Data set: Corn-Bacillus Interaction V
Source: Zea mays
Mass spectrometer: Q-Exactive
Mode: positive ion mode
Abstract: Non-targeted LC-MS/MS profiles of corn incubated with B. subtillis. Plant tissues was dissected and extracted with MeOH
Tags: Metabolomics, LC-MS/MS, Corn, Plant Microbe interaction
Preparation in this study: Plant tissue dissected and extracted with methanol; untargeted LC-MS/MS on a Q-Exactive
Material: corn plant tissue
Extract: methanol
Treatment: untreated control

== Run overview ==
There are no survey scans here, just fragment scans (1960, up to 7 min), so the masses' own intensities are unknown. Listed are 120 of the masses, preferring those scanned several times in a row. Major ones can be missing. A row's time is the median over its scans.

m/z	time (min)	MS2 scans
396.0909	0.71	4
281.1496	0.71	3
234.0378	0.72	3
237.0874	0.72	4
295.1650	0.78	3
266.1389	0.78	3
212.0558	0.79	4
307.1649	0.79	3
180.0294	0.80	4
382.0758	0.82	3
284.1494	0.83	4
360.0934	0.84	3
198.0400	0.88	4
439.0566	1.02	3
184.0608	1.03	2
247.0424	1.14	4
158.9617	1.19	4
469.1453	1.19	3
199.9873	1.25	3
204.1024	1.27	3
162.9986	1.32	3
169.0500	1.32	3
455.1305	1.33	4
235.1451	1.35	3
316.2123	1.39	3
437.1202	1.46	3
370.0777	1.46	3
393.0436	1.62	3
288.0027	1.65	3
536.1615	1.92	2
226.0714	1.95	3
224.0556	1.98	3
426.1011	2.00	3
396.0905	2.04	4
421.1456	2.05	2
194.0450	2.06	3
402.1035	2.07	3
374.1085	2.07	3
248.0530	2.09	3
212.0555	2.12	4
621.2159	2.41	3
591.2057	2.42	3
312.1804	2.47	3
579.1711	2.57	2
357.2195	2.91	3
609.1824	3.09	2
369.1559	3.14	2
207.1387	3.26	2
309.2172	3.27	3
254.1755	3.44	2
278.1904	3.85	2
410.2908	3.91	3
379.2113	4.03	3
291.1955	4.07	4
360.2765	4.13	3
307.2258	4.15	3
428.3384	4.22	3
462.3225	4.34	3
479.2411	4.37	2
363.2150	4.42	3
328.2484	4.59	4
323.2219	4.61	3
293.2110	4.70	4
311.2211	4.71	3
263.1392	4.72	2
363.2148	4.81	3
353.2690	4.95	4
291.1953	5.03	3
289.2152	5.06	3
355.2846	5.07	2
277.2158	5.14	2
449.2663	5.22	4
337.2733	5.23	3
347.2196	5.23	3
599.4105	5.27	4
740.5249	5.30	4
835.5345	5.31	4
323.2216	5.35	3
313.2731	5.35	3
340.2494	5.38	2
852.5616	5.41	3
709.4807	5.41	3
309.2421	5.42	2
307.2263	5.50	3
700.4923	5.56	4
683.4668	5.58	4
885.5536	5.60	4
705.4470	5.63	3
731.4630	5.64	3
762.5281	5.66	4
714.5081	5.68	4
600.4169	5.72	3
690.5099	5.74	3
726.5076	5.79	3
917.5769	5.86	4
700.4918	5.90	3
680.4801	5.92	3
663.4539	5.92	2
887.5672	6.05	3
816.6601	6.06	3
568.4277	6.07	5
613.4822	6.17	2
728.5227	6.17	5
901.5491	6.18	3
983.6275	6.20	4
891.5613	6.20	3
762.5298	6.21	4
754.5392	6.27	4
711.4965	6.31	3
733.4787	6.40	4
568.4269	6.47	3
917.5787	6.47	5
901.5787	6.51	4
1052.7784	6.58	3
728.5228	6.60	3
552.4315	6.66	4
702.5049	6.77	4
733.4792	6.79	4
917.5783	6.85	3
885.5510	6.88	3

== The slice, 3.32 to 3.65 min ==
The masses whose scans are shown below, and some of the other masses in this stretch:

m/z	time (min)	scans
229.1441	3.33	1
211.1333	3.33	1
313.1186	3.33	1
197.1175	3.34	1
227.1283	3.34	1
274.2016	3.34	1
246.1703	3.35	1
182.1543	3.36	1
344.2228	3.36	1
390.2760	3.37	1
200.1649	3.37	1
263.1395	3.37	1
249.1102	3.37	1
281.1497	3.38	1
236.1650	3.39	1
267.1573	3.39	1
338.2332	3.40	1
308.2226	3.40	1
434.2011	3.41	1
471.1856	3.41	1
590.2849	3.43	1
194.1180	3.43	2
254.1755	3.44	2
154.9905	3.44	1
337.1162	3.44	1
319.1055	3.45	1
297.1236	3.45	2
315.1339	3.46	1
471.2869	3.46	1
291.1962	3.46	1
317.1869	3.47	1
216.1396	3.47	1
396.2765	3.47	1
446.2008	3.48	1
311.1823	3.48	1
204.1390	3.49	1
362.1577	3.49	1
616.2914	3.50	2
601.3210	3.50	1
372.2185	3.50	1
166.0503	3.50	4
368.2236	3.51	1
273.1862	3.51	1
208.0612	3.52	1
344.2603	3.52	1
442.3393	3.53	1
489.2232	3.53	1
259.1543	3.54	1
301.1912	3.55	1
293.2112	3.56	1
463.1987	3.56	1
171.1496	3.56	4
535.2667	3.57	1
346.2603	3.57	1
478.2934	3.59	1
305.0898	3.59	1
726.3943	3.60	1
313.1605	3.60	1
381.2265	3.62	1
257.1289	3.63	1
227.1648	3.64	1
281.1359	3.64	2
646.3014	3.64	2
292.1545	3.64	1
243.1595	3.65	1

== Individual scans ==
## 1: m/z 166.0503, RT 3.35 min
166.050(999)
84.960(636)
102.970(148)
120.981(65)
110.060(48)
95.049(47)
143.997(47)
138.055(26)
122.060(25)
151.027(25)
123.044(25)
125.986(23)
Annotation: Probably not a sample metabolite as such: calcium adduct ion, CaC2H12N3O3+.

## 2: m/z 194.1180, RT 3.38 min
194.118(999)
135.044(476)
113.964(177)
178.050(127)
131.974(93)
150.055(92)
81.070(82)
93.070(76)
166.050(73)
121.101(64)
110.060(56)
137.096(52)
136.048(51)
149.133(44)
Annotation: Best ion formula, uncertain: C11H16NO2+.
Fragment ions: 194.118 C11H16NO2+ precursor; 150.055 C8H8NO2+; 137.096 C9H13O+; 135.044 C8H7O2+; 110.060 C6H8NO+; 93.070 C7H9+; 81.070 C6H9+

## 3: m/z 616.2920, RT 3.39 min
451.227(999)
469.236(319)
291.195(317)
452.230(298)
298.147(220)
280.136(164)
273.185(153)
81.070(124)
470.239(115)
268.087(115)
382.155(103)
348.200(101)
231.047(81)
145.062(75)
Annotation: By mass alone: 81.070 C6H9+. No confident formula. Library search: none.

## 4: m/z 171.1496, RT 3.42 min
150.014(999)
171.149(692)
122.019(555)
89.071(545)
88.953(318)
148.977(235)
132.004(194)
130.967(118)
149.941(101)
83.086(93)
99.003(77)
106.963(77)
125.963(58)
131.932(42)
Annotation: Best ion formula, uncertain: C9H19N2O+. This spectrum alone may not be enough to confirm it. Some main peaks are unassigned, so the spectrum may be mixed.

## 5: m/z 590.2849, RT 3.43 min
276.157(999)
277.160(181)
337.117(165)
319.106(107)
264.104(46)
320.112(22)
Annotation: Ranked ion formulas (unconfirmed): C31H41N3NaO7+, score 0.11. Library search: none.

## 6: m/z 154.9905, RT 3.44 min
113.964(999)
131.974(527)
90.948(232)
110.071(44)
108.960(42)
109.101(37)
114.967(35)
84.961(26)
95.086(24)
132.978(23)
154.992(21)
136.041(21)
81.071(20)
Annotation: Reads as inorganic or metal-containing ion.

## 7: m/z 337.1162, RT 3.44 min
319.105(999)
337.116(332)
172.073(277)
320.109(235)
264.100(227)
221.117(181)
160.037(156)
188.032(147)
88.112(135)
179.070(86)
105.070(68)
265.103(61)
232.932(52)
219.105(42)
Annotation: Ion C17H18N2NaO4+, likely [M+Na]+ of C17H18N2O4; structure open.
Fragment ions: 337.116 C17H18N2NaO4+ precursor; 319.105 C17H16N2NaO3+; 264.100 C15H15NNaO2+; 221.117 C13H17O3+; 188.032 C8H7NNaO3+; 179.070 C10H11O3+; 172.073 C9H11NNaO+; 160.037 C7H7NNaO2+; 105.070 C8H9+

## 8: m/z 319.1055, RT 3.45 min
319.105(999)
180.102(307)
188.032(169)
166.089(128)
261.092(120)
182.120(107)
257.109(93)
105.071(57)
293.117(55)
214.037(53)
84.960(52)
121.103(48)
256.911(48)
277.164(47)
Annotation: Best ion formula, uncertain: C17H16N2NaO3+. This ion alone may not settle the call.

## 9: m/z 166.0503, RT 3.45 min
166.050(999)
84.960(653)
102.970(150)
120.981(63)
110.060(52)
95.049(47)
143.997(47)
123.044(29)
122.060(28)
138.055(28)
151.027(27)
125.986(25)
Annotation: Best ion formula, uncertain: C8H8NO3+. Possibly formed in the source.

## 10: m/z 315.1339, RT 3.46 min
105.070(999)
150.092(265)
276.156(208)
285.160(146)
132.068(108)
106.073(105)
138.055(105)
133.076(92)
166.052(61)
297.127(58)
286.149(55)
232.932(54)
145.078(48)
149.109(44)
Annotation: Elutes with scan 7, and the two masses fit one molecule, C17H18N2O4, as [M+Na]+ there and [M+H]+ here. The ion is then C17H19N2O4+.
Fragment ions: 150.092 C9H12NO+; 138.055 C7H8NO2+; 133.076 C8H9N2+; 132.068 C8H8N2+•; 105.070 C8H9+

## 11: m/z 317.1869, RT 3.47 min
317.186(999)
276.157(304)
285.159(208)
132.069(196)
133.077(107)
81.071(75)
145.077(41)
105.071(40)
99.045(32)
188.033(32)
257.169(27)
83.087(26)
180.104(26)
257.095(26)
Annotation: Best ion formula, uncertain: C18H25N2O3+.
Fragment ions: 317.186 C18H25N2O3+ precursor; 285.159 C17H21N2O2+; 132.069 C8H8N2+•; 105.071 C8H9+; 99.045 C5H7O2+; 83.087 C6H11+; 81.071 C6H9+

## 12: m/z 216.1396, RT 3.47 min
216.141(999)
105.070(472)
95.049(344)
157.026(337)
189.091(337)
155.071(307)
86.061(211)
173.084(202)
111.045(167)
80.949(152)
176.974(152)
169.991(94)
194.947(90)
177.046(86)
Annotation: By mass alone: 105.070 C8H9+, 95.049 C6H7O+, 86.061 C4H8NO+. No confident formula. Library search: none.

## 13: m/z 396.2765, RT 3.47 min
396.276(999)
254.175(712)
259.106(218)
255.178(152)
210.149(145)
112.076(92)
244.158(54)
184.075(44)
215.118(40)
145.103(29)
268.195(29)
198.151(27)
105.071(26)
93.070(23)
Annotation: Best ion formula, uncertain: C22H38NO5+.
Fragment ions: 396.276 C22H38NO5+ precursor; 254.175 C14H24NO3+; 210.149 C12H20NO2+; 112.076 C6H10NO+
Ranked candidates for C22H34O5 [M+NH4]+: Pleuromutilin, C=CC1(C)CC(OC(=O)CO)C2(C)C(C)CCC3(CCC(=O)C32)C(C)C1O 0.10; not listed 0.90

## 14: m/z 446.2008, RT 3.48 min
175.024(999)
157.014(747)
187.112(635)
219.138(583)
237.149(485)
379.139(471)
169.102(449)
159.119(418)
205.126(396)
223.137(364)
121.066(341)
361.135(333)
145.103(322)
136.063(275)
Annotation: By mass alone: 169.102 C13H13+, 157.014 C6H5O5+. No confident formula. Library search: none.

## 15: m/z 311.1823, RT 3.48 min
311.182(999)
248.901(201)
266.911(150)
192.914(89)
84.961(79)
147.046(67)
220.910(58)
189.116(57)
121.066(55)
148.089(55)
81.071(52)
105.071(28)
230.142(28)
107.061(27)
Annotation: By mass alone: 105.071 C8H9+. No confident formula. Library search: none.

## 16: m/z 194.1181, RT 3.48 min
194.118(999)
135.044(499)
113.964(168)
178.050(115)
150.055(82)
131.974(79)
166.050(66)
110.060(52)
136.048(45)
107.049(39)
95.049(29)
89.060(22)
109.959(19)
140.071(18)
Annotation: Ion C11H16NO2+, likely [M+H]+ of C11H15NO2; structure open.
Fragment ions: 194.118 C11H16NO2+ precursor; 150.055 C8H8NO2+; 135.044 C8H7O2+; 110.060 C6H8NO+; 107.049 C7H7O+; 95.049 C6H7O+

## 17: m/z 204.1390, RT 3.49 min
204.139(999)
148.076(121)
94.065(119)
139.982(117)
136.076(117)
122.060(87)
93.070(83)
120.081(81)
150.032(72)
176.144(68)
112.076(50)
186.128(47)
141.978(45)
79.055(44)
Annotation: Best ion formula, uncertain: C13H18NO+. This ion alone may not settle the call.
Fragment ions: 204.139 C13H18NO+ precursor; 186.128 C13H16N+; 176.144 C12H18N+; 148.076 C9H10NO+; 136.076 C8H10NO+; 122.060 C7H8NO+; 120.081 C8H10N+; 112.076 C6H10NO+; 94.065 C6H8N+; 93.070 C7H9+; 79.055 C6H7+

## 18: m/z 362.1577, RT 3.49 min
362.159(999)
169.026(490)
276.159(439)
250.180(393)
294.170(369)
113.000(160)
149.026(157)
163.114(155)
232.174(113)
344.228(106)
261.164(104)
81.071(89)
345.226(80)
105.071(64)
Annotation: No confident formula. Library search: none.

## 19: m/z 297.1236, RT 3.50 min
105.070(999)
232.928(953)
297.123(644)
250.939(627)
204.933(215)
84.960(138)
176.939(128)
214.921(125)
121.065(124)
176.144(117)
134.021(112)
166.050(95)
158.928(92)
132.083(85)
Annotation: Best ion formula, uncertain: C17H17N2O3+. Some main peaks are unassigned, so the spectrum may be mixed.

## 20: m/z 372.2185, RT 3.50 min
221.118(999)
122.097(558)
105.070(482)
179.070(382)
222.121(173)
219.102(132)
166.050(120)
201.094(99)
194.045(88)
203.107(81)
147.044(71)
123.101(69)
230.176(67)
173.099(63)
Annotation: By mass alone: 122.097 C8H12N+, 105.070 C8H9+. No confident formula. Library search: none.

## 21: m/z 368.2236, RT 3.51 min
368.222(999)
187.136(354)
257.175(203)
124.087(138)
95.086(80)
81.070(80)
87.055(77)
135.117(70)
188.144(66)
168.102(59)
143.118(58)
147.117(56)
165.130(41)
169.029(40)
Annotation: By mass alone: 147.117 C11H15+, 143.118 C7H15N2O+, 135.117 C10H15+, 124.087 C6H10N3+, 95.086 C7H11+, 87.055 C3H7N2O+, 81.070 C6H9+. No confident formula. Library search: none.

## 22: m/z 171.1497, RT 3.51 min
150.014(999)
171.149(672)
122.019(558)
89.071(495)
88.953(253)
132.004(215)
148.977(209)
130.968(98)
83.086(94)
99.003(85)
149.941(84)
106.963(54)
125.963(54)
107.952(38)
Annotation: Best ion formula, uncertain: C9H19N2O+. This spectrum alone may not be enough to confirm it. Some main peaks are unassigned, so the spectrum may be mixed.

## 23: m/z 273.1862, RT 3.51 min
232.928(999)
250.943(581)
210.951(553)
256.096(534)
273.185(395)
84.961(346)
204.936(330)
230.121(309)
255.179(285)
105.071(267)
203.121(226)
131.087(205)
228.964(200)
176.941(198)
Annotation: No confident formula. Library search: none.

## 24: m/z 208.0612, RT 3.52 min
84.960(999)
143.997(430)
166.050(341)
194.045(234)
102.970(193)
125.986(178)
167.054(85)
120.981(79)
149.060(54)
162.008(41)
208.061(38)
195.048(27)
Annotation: Probably not a sample metabolite as such: calcium adduct ion, CaC4H14N3O4+.

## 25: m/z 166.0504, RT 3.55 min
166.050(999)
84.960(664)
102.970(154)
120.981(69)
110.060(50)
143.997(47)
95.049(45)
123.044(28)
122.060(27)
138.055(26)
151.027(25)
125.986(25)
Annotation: Probably not a sample metabolite as such: calcium adduct ion, CaC2H12N3O3+.

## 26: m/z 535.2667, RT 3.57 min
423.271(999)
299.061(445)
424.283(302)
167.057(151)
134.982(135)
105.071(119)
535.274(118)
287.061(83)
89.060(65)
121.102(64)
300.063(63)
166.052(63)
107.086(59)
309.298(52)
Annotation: By mass alone: 105.071 C8H9+, 89.060 C4H9O2+. No confident formula. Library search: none.

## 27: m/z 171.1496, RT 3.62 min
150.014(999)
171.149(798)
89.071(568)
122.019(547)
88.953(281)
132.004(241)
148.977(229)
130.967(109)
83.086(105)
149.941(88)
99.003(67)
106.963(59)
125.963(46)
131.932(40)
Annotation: Best ion formula, uncertain: C9H19N2O+. This spectrum alone may not be enough to confirm it. Some main peaks are unassigned, so the spectrum may be mixed.

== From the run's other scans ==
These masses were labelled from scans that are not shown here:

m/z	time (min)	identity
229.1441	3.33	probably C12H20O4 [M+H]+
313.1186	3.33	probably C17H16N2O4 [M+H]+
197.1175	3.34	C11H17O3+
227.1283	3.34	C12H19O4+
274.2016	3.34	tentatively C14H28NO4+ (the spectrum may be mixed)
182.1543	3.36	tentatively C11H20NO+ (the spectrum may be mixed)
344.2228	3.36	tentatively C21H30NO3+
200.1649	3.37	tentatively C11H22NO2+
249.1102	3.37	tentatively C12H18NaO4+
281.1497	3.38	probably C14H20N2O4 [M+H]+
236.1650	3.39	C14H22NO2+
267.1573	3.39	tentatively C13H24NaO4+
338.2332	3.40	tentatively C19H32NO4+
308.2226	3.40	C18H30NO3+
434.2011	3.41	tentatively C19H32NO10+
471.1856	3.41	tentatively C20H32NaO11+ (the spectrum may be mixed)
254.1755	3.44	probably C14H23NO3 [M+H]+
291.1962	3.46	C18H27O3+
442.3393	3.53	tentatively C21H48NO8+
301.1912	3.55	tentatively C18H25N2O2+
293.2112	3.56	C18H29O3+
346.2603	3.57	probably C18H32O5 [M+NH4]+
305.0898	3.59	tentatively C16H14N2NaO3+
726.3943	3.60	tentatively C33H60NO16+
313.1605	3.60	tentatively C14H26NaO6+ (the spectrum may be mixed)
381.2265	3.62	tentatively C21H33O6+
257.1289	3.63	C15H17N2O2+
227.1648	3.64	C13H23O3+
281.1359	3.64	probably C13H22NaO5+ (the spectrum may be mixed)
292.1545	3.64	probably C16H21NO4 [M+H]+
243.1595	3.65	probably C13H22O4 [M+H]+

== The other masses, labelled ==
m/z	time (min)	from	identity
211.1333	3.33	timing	probably [M+H-H2O]+ of the molecule that gives 229.1441 (C12H20O4)
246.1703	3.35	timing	probably [M+NH4]+ of the molecule that gives 229.1441 (C12H20O4)
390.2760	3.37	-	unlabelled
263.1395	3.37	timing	probably [M+H-H2O]+ of the molecule that gives 281.1497 (C14H20N2O4)
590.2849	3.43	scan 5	unlabelled
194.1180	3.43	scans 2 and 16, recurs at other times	probably C11H15NO2 [M+H]+ (perhaps background, or a peak's tail)
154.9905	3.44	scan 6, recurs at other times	probably an inorganic or metal-containing ion (perhaps background, or a peak's tail)
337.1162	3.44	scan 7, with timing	probably [M+Na]+ of the molecule that gives 315.1339 (C17H18N2O4)
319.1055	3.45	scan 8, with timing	tentatively C17H16N2NaO3+, though it may just be [M+K]+ of the molecule that gives 281.1497 (C14H20N2O4)
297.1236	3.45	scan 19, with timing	probably [M+H-H2O]+ of the molecule that gives 315.1339 (C17H18N2O4)
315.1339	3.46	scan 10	probably C17H18N2O4 [M+H]+
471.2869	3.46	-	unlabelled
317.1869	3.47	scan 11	tentatively C18H25N2O3+
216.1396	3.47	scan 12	unlabelled
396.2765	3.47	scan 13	tentatively C22H38NO5+
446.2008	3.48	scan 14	unlabelled
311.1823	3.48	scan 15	unlabelled
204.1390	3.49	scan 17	tentatively C13H18NO+
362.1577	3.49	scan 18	unlabelled
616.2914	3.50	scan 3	unlabelled
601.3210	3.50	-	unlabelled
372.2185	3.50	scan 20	unlabelled
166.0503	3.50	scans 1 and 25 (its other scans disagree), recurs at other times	probably a calcium adduct ion (perhaps background, or a peak's tail)
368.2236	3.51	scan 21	unlabelled
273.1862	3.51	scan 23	unlabelled
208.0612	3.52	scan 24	probably a calcium adduct ion
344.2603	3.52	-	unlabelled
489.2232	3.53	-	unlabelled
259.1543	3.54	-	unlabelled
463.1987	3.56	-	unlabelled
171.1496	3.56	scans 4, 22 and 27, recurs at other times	tentatively C9H19N2O+ (the spectrum may be mixed) (perhaps background, or a peak's tail)
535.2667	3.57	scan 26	unlabelled
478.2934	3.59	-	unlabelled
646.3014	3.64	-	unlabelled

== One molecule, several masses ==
- At 3.33 min, 3 masses probably come from one molecule, C12H20O4: 229.1441 [M+H]+, 246.1703 [M+NH4]+ and 211.1333 [M+H-H2O]+.
- At 3.38 min, 2 masses probably come from one molecule, C14H20N2O4: 281.1497 [M+H]+ and 263.1395 [M+H-H2O]+.
- At 3.46 min, 3 masses probably come from one molecule, C17H18N2O4: 315.1339 [M+H]+, 337.1162 [M+Na]+ and 297.1236 [M+H-H2O]+.